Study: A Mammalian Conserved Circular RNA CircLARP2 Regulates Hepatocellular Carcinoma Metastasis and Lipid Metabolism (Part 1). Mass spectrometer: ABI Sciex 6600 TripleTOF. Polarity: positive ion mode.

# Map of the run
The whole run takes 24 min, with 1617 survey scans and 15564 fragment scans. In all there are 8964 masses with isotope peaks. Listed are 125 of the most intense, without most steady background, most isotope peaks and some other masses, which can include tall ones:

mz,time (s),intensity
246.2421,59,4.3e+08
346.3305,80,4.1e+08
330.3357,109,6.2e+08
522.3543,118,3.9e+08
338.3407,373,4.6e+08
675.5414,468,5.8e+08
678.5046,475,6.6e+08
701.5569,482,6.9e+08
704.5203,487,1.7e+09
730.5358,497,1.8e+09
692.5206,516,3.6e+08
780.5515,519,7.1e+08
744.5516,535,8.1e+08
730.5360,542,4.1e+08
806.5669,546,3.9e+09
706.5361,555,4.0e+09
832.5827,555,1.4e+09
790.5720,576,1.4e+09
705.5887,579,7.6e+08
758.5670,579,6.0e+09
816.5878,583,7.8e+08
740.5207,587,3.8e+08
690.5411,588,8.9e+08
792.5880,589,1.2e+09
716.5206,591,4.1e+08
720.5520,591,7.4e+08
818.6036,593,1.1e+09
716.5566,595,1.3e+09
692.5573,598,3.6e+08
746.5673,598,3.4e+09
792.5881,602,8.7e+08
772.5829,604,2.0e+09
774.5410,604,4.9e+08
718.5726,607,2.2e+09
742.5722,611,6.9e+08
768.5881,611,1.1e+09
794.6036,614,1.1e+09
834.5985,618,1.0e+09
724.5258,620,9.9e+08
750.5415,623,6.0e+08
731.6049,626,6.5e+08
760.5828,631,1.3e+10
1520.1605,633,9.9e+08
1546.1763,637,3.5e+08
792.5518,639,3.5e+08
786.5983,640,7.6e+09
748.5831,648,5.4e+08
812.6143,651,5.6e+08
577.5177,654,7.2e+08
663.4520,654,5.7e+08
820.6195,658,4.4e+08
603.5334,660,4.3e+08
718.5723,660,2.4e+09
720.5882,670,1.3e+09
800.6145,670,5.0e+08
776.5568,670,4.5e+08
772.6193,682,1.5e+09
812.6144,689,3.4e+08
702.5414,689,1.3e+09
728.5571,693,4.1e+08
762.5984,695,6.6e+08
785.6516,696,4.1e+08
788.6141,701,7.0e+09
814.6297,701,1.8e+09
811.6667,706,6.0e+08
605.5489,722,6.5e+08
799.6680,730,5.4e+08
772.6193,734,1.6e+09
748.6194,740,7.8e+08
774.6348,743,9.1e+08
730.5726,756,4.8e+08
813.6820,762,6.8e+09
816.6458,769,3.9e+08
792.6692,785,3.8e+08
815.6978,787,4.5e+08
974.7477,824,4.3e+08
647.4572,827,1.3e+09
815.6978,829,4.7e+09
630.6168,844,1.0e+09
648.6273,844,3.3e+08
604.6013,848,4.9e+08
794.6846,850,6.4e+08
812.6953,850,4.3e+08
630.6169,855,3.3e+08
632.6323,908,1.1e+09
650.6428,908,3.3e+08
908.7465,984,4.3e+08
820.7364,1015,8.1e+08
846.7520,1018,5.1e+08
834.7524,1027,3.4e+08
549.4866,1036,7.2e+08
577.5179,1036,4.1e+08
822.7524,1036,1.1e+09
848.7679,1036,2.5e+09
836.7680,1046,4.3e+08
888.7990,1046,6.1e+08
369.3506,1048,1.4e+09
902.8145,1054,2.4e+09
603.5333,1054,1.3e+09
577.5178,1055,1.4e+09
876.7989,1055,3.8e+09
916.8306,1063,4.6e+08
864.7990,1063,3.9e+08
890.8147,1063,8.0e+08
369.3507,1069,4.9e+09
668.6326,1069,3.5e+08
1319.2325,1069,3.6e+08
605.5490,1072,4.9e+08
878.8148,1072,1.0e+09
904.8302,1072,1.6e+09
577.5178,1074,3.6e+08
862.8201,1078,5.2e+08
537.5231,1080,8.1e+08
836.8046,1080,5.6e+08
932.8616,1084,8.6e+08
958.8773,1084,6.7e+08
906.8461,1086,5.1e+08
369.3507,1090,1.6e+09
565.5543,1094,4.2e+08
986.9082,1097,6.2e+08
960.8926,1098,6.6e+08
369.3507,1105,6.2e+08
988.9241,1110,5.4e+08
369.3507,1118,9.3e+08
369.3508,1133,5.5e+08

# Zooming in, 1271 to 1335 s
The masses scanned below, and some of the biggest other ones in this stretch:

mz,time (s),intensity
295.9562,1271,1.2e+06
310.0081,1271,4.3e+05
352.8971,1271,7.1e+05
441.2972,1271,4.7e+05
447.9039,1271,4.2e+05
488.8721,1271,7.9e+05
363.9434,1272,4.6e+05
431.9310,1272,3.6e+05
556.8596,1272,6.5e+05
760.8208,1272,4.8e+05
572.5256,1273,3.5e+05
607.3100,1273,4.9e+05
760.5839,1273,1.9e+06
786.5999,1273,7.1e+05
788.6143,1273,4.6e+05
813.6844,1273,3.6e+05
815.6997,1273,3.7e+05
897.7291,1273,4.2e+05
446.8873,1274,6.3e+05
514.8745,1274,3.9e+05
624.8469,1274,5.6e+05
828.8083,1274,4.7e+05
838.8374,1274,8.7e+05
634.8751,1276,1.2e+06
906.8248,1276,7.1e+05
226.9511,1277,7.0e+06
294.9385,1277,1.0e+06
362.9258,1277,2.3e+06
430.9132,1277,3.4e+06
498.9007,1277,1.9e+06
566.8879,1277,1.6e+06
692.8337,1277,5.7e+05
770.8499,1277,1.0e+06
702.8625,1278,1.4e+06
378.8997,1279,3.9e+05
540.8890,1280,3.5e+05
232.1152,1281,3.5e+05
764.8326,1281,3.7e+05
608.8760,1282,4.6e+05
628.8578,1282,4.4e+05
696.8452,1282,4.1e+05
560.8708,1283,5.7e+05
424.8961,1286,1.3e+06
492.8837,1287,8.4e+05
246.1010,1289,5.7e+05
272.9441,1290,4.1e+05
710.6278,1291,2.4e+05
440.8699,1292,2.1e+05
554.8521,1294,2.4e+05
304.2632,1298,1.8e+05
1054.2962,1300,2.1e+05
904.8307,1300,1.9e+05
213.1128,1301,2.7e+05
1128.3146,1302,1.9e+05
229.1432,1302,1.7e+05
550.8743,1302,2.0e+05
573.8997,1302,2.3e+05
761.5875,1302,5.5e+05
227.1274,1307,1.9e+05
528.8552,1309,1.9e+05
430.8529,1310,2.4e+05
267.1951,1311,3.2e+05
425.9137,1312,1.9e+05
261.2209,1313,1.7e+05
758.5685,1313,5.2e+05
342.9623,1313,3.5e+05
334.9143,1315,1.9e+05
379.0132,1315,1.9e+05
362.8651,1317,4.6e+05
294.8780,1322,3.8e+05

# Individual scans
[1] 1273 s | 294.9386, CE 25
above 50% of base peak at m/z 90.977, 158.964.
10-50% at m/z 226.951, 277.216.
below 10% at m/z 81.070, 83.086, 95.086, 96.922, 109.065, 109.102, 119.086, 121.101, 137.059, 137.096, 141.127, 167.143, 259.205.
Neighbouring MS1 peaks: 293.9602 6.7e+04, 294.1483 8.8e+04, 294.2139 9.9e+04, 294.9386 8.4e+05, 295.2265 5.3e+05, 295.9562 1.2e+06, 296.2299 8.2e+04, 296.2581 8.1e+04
Likely salt cluster ion.

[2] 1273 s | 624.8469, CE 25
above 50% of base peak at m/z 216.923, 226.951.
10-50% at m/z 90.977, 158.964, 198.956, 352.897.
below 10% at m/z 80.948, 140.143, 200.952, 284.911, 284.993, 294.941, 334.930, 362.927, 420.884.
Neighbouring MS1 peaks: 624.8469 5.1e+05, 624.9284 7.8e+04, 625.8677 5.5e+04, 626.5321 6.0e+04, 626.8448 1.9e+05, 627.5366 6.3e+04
Likely inorganic or metal-containing ion.

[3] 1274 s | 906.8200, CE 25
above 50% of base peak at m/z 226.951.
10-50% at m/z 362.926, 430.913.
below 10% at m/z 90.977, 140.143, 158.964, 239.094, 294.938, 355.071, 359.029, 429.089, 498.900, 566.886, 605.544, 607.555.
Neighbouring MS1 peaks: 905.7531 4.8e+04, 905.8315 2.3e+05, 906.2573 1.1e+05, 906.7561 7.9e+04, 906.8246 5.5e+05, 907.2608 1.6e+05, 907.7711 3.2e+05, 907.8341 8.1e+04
Likely salt cluster ion.

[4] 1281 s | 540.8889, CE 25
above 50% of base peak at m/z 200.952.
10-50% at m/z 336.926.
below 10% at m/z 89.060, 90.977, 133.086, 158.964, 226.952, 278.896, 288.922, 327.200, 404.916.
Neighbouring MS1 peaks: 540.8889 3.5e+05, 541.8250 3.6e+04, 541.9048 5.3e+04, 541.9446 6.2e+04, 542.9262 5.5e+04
Likely inorganic or metal-containing ion.

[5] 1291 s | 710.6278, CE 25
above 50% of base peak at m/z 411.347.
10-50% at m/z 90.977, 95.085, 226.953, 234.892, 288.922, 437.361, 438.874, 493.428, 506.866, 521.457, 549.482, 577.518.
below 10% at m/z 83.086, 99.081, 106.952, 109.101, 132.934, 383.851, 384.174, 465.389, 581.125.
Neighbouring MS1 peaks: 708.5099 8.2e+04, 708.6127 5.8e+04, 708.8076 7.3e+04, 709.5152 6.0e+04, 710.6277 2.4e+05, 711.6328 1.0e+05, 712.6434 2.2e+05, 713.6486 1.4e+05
Level 3: TG 40:1 | C43H80O6 | [M+NH4]+.
Peaks:
577.518 C37H69O4+
521.457 C33H61O4+
411.347 C25H47O4+
109.101 C8H13+
99.081 C6H11O+
95.085 C7H11+
83.086 C6H11+

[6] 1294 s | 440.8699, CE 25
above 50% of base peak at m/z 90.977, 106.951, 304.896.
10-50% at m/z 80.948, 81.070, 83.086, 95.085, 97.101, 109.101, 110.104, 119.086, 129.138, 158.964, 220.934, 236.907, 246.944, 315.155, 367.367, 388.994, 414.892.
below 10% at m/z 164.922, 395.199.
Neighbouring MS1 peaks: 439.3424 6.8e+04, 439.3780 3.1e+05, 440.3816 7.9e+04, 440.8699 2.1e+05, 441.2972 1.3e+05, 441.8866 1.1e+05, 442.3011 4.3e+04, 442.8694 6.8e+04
Fragments with one fitting formula: 119.086 C9H11+, 109.101 C8H13+, 97.101 C7H13+, 95.085 C7H11+, 83.086 C6H11+, 81.070 C6H9+.

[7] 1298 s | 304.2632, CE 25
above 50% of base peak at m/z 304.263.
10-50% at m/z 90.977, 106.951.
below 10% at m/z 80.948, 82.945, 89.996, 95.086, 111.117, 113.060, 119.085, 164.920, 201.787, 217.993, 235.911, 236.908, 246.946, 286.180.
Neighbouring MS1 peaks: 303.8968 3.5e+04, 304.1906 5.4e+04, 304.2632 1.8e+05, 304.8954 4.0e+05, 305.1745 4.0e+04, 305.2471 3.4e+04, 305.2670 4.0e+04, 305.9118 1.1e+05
Fragments with one fitting formula: 111.117 C8H15+, 95.086 C7H11+.

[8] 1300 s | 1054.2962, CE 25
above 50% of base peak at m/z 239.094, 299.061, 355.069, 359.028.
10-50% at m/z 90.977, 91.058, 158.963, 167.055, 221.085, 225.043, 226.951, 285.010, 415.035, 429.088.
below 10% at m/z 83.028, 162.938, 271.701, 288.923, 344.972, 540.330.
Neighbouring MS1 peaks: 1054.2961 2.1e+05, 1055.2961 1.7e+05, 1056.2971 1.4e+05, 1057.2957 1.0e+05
Likely siloxane background ion.

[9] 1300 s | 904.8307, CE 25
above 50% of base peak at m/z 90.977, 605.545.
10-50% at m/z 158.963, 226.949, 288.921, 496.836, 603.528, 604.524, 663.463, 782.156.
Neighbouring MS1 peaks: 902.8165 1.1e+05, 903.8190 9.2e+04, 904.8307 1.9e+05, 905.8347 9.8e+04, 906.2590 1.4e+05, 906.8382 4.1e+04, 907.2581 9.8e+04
Composition C57H110NO6+; not identified further. Much of the strong signal is not assigned to this ion.

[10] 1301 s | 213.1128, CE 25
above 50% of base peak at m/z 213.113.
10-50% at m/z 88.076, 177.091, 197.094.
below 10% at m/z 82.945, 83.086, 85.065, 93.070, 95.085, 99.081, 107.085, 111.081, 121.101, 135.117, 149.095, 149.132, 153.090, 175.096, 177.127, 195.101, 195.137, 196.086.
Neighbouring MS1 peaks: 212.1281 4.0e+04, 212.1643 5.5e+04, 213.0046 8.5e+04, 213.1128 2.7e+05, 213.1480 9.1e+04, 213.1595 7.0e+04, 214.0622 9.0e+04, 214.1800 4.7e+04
C12H13N4+; most likely C12H12N4 as [M+H]+. No structure assigned.

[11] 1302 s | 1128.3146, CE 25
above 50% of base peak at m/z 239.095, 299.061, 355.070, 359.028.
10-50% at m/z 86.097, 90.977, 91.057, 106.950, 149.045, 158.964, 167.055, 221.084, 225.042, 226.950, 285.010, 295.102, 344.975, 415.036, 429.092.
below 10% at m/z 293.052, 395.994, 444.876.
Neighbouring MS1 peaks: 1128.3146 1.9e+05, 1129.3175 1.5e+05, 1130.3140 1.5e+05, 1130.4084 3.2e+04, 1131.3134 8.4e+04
Likely siloxane background ion.

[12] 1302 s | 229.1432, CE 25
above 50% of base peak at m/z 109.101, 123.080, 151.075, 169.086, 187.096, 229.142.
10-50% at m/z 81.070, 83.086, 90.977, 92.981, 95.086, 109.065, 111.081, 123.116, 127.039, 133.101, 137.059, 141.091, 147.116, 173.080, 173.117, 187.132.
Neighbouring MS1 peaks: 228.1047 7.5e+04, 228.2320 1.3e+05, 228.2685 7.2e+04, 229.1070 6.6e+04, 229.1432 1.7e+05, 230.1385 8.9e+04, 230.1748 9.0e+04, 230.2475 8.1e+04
Losses from the precursor: C2H2O to 187.132, C3H6 to 187.096, C4H8 to 173.080, C6H10O4 to 83.086. Fragments with one fitting formula: 173.117 C9H17O3+, 141.091 C8H13O2+, 127.039 C6H7O3+, 123.116 C9H15+, 123.080 C8H11O+, 111.081 C7H11O+, 109.101 C8H13+, 109.065 C7H9O+, 95.086 C7H11+, 83.086 C6H11+, 81.070 C6H9+.

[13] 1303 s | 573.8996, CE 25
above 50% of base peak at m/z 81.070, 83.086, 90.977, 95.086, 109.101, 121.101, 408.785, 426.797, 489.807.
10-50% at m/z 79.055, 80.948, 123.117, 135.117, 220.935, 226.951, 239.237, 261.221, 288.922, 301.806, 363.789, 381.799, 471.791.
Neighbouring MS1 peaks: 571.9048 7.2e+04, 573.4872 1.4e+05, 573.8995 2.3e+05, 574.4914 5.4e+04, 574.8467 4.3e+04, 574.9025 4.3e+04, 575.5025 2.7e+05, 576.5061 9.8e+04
Likely inorganic or metal-containing ion. A better scan would help confirm this.

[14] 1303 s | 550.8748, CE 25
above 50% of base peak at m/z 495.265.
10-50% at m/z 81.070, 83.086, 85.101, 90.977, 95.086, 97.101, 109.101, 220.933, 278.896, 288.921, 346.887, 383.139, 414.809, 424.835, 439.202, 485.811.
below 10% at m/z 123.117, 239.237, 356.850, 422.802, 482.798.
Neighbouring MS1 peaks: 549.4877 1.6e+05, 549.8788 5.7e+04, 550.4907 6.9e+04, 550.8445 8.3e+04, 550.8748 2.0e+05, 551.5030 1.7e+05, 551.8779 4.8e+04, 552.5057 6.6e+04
Fragments with one fitting formula: 123.117 C9H15+, 109.101 C8H13+, 97.101 C7H13+, 95.086 C7H11+, 85.101 C6H13+, 83.086 C6H11+, 81.070 C6H9+.

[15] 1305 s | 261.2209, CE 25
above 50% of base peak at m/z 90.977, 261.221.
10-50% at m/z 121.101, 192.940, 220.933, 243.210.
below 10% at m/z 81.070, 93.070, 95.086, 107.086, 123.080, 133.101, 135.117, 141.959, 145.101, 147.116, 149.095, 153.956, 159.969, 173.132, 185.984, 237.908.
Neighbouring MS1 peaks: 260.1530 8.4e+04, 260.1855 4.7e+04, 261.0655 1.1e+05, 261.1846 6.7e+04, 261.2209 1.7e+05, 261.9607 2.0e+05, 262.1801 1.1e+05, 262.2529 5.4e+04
Tentative composition C18H29O+. May be an in-source fragment. The spectrum may be mixed.

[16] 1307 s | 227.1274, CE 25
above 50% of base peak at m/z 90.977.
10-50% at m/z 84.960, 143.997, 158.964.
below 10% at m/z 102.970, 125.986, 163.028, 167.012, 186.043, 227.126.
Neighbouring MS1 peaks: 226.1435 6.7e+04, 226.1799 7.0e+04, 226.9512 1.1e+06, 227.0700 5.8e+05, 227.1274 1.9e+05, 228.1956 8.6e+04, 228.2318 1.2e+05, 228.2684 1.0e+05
Composition C12H19O4+; not identified further. May be an in-source fragment. Much of the strong signal is not assigned to this ion. The spectrum may be mixed.

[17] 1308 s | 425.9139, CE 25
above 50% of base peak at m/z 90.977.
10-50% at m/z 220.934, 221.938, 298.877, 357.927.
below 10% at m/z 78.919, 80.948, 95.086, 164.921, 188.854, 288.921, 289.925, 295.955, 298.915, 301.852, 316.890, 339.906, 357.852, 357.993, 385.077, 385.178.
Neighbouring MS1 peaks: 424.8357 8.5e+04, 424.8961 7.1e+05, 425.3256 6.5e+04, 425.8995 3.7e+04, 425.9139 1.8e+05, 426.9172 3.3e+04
Likely inorganic or metal-containing ion.

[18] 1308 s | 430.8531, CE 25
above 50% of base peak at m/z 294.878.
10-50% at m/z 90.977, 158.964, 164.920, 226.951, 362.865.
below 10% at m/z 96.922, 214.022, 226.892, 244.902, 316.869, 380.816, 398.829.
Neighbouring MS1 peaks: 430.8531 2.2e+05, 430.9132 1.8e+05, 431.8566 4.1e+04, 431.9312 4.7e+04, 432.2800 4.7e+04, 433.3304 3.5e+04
Likely inorganic or metal-containing ion.

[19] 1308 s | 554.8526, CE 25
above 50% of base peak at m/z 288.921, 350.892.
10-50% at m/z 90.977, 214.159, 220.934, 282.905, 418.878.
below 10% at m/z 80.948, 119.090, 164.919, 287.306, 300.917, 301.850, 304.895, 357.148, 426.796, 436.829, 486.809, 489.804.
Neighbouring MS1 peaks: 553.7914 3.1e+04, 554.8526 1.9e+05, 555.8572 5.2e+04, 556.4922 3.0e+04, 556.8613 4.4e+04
Likely inorganic or metal-containing ion.

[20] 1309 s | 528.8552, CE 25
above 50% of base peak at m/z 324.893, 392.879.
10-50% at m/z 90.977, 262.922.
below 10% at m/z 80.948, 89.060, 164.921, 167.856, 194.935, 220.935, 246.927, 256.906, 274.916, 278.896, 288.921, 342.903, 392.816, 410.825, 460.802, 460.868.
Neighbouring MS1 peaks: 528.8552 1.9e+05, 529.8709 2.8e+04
Likely inorganic or metal-containing ion.

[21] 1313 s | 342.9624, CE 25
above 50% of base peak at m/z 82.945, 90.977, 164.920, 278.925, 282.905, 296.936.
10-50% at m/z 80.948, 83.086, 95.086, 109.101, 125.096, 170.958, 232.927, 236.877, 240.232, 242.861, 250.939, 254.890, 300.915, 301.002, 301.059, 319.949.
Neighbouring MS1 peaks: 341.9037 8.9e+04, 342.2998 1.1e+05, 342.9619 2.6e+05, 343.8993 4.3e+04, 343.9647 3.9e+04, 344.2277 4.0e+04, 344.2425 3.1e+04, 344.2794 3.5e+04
Likely inorganic or metal-containing ion.

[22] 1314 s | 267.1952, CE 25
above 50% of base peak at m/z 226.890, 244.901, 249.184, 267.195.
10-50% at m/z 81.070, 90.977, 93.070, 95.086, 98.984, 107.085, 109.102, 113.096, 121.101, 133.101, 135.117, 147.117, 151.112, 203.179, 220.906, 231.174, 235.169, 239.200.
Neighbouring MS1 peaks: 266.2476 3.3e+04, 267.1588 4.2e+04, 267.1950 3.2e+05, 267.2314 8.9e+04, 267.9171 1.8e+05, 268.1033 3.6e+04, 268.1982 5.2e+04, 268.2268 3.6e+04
Composition C16H27O3+; not identified further.
Peaks:
267.195 C16H27O3+ (precursor)
249.184 C16H25O2+ loss of H2O
239.200 C15H27O2+ loss of CO
235.169 C15H23O2+ loss of CH4O
231.174 C16H23O+ loss of 2 H2O
203.179 C15H23+ loss of CH2O2 + H2O
151.112 C10H15O+
147.117 C11H15+
135.117 C10H15+
133.101 C10H13+
121.101 C9H13+
113.096 C7H13O+
109.102 C8H13+
107.085 C8H11+
95.086 C7H11+
93.070 C7H9+
81.070 C6H9+

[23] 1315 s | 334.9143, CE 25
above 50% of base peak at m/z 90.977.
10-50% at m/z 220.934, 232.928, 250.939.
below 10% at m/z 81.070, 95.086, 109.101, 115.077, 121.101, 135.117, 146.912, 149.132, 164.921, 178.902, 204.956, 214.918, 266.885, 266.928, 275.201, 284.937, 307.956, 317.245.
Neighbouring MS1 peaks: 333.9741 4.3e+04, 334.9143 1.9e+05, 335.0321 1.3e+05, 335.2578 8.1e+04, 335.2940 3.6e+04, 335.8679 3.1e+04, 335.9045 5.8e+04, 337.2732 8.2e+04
Likely inorganic or metal-containing ion. The spectrum may be mixed.

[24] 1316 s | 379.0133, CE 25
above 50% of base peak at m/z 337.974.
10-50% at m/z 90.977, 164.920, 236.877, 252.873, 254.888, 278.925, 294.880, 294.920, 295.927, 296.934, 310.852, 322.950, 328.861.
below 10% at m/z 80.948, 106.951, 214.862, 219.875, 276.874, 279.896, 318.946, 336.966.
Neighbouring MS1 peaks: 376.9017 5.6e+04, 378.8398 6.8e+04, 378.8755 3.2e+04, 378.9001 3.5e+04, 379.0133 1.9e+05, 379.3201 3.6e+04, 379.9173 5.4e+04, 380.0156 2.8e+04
Likely inorganic or metal-containing ion.

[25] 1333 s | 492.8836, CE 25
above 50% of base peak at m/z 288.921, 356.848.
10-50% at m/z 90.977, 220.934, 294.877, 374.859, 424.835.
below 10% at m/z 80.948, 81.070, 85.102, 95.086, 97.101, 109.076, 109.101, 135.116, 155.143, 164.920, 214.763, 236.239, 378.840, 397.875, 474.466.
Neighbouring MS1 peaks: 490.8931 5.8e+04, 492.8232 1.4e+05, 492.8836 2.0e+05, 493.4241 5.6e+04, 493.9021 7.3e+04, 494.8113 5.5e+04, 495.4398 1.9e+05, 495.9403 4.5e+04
Likely inorganic or metal-containing ion.

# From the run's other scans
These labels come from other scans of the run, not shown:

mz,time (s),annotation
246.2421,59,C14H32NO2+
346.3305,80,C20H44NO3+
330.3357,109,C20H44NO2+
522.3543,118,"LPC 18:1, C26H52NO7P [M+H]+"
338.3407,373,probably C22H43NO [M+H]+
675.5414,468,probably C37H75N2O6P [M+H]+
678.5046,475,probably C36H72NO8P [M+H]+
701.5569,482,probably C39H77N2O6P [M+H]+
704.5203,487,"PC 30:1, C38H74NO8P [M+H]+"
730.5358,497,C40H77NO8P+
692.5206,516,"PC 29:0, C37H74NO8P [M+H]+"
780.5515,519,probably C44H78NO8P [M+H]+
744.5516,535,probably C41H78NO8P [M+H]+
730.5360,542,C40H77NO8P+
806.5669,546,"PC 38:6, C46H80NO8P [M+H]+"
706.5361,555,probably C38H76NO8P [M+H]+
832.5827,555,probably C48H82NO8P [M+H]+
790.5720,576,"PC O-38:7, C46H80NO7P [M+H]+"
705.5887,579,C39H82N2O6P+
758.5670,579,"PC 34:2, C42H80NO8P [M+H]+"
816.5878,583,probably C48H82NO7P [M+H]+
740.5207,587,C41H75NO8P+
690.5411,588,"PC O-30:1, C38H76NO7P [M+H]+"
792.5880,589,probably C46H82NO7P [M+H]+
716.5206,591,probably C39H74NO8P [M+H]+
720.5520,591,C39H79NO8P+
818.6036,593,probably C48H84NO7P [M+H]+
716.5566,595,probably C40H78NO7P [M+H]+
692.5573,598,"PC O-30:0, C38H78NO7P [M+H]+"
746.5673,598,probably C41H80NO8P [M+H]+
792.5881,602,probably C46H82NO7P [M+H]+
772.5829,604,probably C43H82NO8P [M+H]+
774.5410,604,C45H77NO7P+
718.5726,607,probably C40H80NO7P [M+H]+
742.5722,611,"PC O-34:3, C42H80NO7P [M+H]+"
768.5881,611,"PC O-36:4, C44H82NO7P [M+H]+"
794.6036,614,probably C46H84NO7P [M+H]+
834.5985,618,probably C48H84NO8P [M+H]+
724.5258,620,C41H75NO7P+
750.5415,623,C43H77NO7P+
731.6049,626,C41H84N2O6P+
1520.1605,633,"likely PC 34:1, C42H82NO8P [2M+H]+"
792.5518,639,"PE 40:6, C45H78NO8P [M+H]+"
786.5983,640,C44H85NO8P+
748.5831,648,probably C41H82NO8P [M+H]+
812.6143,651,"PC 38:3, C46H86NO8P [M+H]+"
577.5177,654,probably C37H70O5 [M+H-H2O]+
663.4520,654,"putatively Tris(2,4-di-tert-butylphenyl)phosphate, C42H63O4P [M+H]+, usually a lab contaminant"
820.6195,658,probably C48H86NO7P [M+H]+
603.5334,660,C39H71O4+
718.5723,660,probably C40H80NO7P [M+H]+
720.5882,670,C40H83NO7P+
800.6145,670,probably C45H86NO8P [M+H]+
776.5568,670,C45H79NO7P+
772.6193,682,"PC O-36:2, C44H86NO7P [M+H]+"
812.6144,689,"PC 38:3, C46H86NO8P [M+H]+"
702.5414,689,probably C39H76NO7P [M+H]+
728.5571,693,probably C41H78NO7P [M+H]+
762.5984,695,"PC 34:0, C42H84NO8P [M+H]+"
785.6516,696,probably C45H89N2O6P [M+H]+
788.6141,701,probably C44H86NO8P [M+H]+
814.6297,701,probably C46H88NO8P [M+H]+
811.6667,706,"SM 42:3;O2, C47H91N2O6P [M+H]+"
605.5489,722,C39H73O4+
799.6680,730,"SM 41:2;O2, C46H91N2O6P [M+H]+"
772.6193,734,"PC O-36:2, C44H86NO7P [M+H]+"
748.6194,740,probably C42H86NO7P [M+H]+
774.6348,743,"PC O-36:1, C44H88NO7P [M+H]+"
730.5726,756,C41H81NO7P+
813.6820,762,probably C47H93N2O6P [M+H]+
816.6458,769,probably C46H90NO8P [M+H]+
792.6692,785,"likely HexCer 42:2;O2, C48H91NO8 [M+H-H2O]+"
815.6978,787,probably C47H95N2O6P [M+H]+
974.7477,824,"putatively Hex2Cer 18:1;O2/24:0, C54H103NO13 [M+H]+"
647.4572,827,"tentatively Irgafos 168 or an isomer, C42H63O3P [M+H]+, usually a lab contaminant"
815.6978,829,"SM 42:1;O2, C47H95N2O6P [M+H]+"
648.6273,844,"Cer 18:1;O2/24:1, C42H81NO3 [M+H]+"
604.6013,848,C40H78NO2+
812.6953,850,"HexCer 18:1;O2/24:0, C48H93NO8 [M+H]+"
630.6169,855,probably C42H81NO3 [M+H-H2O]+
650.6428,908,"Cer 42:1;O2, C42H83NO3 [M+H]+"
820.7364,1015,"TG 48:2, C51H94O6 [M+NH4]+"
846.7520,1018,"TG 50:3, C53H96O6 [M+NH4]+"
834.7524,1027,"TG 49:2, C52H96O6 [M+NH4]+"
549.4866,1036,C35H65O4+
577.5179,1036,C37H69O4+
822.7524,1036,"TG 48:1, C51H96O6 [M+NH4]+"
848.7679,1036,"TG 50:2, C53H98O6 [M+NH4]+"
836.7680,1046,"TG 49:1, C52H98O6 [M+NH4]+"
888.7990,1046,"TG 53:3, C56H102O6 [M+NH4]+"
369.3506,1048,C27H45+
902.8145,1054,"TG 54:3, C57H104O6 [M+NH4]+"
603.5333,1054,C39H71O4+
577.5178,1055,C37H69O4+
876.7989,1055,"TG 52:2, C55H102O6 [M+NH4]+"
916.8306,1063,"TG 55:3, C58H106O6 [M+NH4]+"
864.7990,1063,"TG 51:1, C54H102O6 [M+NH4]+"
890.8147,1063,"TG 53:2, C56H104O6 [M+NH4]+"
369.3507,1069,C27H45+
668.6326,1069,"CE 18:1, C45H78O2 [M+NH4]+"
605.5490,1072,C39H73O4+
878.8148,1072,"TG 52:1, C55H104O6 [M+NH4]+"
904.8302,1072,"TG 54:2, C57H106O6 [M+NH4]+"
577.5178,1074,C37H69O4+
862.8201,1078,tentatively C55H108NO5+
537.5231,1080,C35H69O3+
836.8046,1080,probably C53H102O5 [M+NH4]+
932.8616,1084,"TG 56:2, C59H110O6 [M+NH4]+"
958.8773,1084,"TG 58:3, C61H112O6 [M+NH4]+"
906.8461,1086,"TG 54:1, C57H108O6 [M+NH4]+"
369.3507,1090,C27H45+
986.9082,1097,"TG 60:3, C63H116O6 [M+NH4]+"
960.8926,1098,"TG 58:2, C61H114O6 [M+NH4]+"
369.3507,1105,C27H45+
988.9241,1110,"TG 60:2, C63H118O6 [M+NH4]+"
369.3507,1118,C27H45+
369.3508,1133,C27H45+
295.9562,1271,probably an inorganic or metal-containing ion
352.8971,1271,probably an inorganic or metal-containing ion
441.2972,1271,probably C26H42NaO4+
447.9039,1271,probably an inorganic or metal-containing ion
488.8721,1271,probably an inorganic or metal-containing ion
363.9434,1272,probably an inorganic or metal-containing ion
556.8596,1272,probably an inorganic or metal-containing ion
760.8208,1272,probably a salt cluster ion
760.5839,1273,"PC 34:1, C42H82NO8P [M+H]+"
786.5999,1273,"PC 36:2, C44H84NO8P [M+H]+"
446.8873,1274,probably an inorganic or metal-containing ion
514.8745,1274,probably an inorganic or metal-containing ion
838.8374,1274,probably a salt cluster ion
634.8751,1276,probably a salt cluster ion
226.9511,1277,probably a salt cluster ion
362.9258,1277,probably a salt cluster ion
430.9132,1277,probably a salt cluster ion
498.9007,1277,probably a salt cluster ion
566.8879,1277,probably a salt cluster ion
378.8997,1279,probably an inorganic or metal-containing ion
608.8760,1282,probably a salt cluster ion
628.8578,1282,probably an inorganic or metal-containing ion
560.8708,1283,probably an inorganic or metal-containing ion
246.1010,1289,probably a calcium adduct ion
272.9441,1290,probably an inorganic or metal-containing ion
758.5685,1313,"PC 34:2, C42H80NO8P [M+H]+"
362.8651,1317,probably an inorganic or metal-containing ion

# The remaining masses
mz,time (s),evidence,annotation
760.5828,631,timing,probably [M+H]+ of the molecule that gives 1520.1605 (likely PC 34:1)
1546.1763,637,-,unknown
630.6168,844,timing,probably [M+H-H2O]+ of the molecule that gives 648.6273 (Cer 18:1;O2/24:1)
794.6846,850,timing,probably [M+H-H2O]+ of the molecule that gives 812.6953 (HexCer 18:1;O2/24:0)
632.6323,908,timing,probably [M+H-H2O]+ of the molecule that gives 650.6428 (Cer 42:1;O2)
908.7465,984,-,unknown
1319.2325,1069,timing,probably [2M+NH4]+ of the molecule that gives 668.6326 (CE 18:1)
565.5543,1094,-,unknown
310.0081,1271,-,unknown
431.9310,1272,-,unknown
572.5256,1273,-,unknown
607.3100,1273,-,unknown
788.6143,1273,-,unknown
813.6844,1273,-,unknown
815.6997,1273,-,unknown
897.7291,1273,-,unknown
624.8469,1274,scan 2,probably an inorganic or metal-containing ion
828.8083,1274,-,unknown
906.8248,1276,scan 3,probably a salt cluster ion
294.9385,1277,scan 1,probably a salt cluster ion
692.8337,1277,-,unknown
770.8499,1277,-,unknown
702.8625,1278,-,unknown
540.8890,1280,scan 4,probably an inorganic or metal-containing ion
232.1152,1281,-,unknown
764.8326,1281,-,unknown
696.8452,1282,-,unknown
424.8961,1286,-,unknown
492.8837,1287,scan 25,probably an inorganic or metal-containing ion
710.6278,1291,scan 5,"TG 40:1, C43H80O6 [M+NH4]+"
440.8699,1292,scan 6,unknown
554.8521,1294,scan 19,probably an inorganic or metal-containing ion
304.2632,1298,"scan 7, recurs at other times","unknown (perhaps background, or a peak's tail)"
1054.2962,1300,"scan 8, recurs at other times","probably a siloxane background ion (perhaps background, or a peak's tail)"
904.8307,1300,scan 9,probably C57H110NO6+ (the spectrum may be mixed)
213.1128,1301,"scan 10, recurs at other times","probably C12H12N4 [M+H]+ (perhaps background, or a peak's tail)"
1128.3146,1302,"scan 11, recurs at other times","probably a siloxane background ion (perhaps background, or a peak's tail)"
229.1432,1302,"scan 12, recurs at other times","unknown (perhaps background, or a peak's tail)"
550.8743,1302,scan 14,unknown
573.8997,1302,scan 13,probably an inorganic or metal-containing ion
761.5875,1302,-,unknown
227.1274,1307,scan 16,probably C12H19O4+ (the spectrum may be mixed)
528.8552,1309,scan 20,probably an inorganic or metal-containing ion
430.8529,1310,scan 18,probably an inorganic or metal-containing ion
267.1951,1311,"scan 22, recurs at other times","C16H27O3+ (perhaps background, or a peak's tail)"
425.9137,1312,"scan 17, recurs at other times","probably an inorganic or metal-containing ion (perhaps background, or a peak's tail)"
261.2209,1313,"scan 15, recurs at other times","tentatively C18H29O+ (the spectrum may be mixed) (perhaps background, or a peak's tail)"
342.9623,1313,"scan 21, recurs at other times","probably an inorganic or metal-containing ion (perhaps background, or a peak's tail)"
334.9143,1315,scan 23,probably an inorganic or metal-containing ion
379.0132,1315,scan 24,probably an inorganic or metal-containing ion
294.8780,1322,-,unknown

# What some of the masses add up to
- At 633 s, 2 masses probably come from one molecule, likely PC 34:1 (C42H82NO8P): 1520.1605 [2M+H]+ and 760.5828 [M+H]+.
- At 844 s, 2 masses probably come from one molecule, Cer 18:1;O2/24:1 (C42H81NO3): 648.6273 [M+H]+ and 630.6168 [M+H-H2O]+.
- At 850 s, 2 masses probably come from one molecule, HexCer 18:1;O2/24:0 (C48H93NO8): 812.6953 [M+H]+ and 794.6846 [M+H-H2O]+.
- At 908 s, 2 masses probably come from one molecule, Cer 42:1;O2 (C42H83NO3): 650.6428 [M+H]+ and 632.6323 [M+H-H2O]+.
- At 1069 s, 2 masses probably come from one molecule, CE 18:1 (C45H78O2): 668.6326 [M+NH4]+ and 1319.2325 [2M+NH4]+.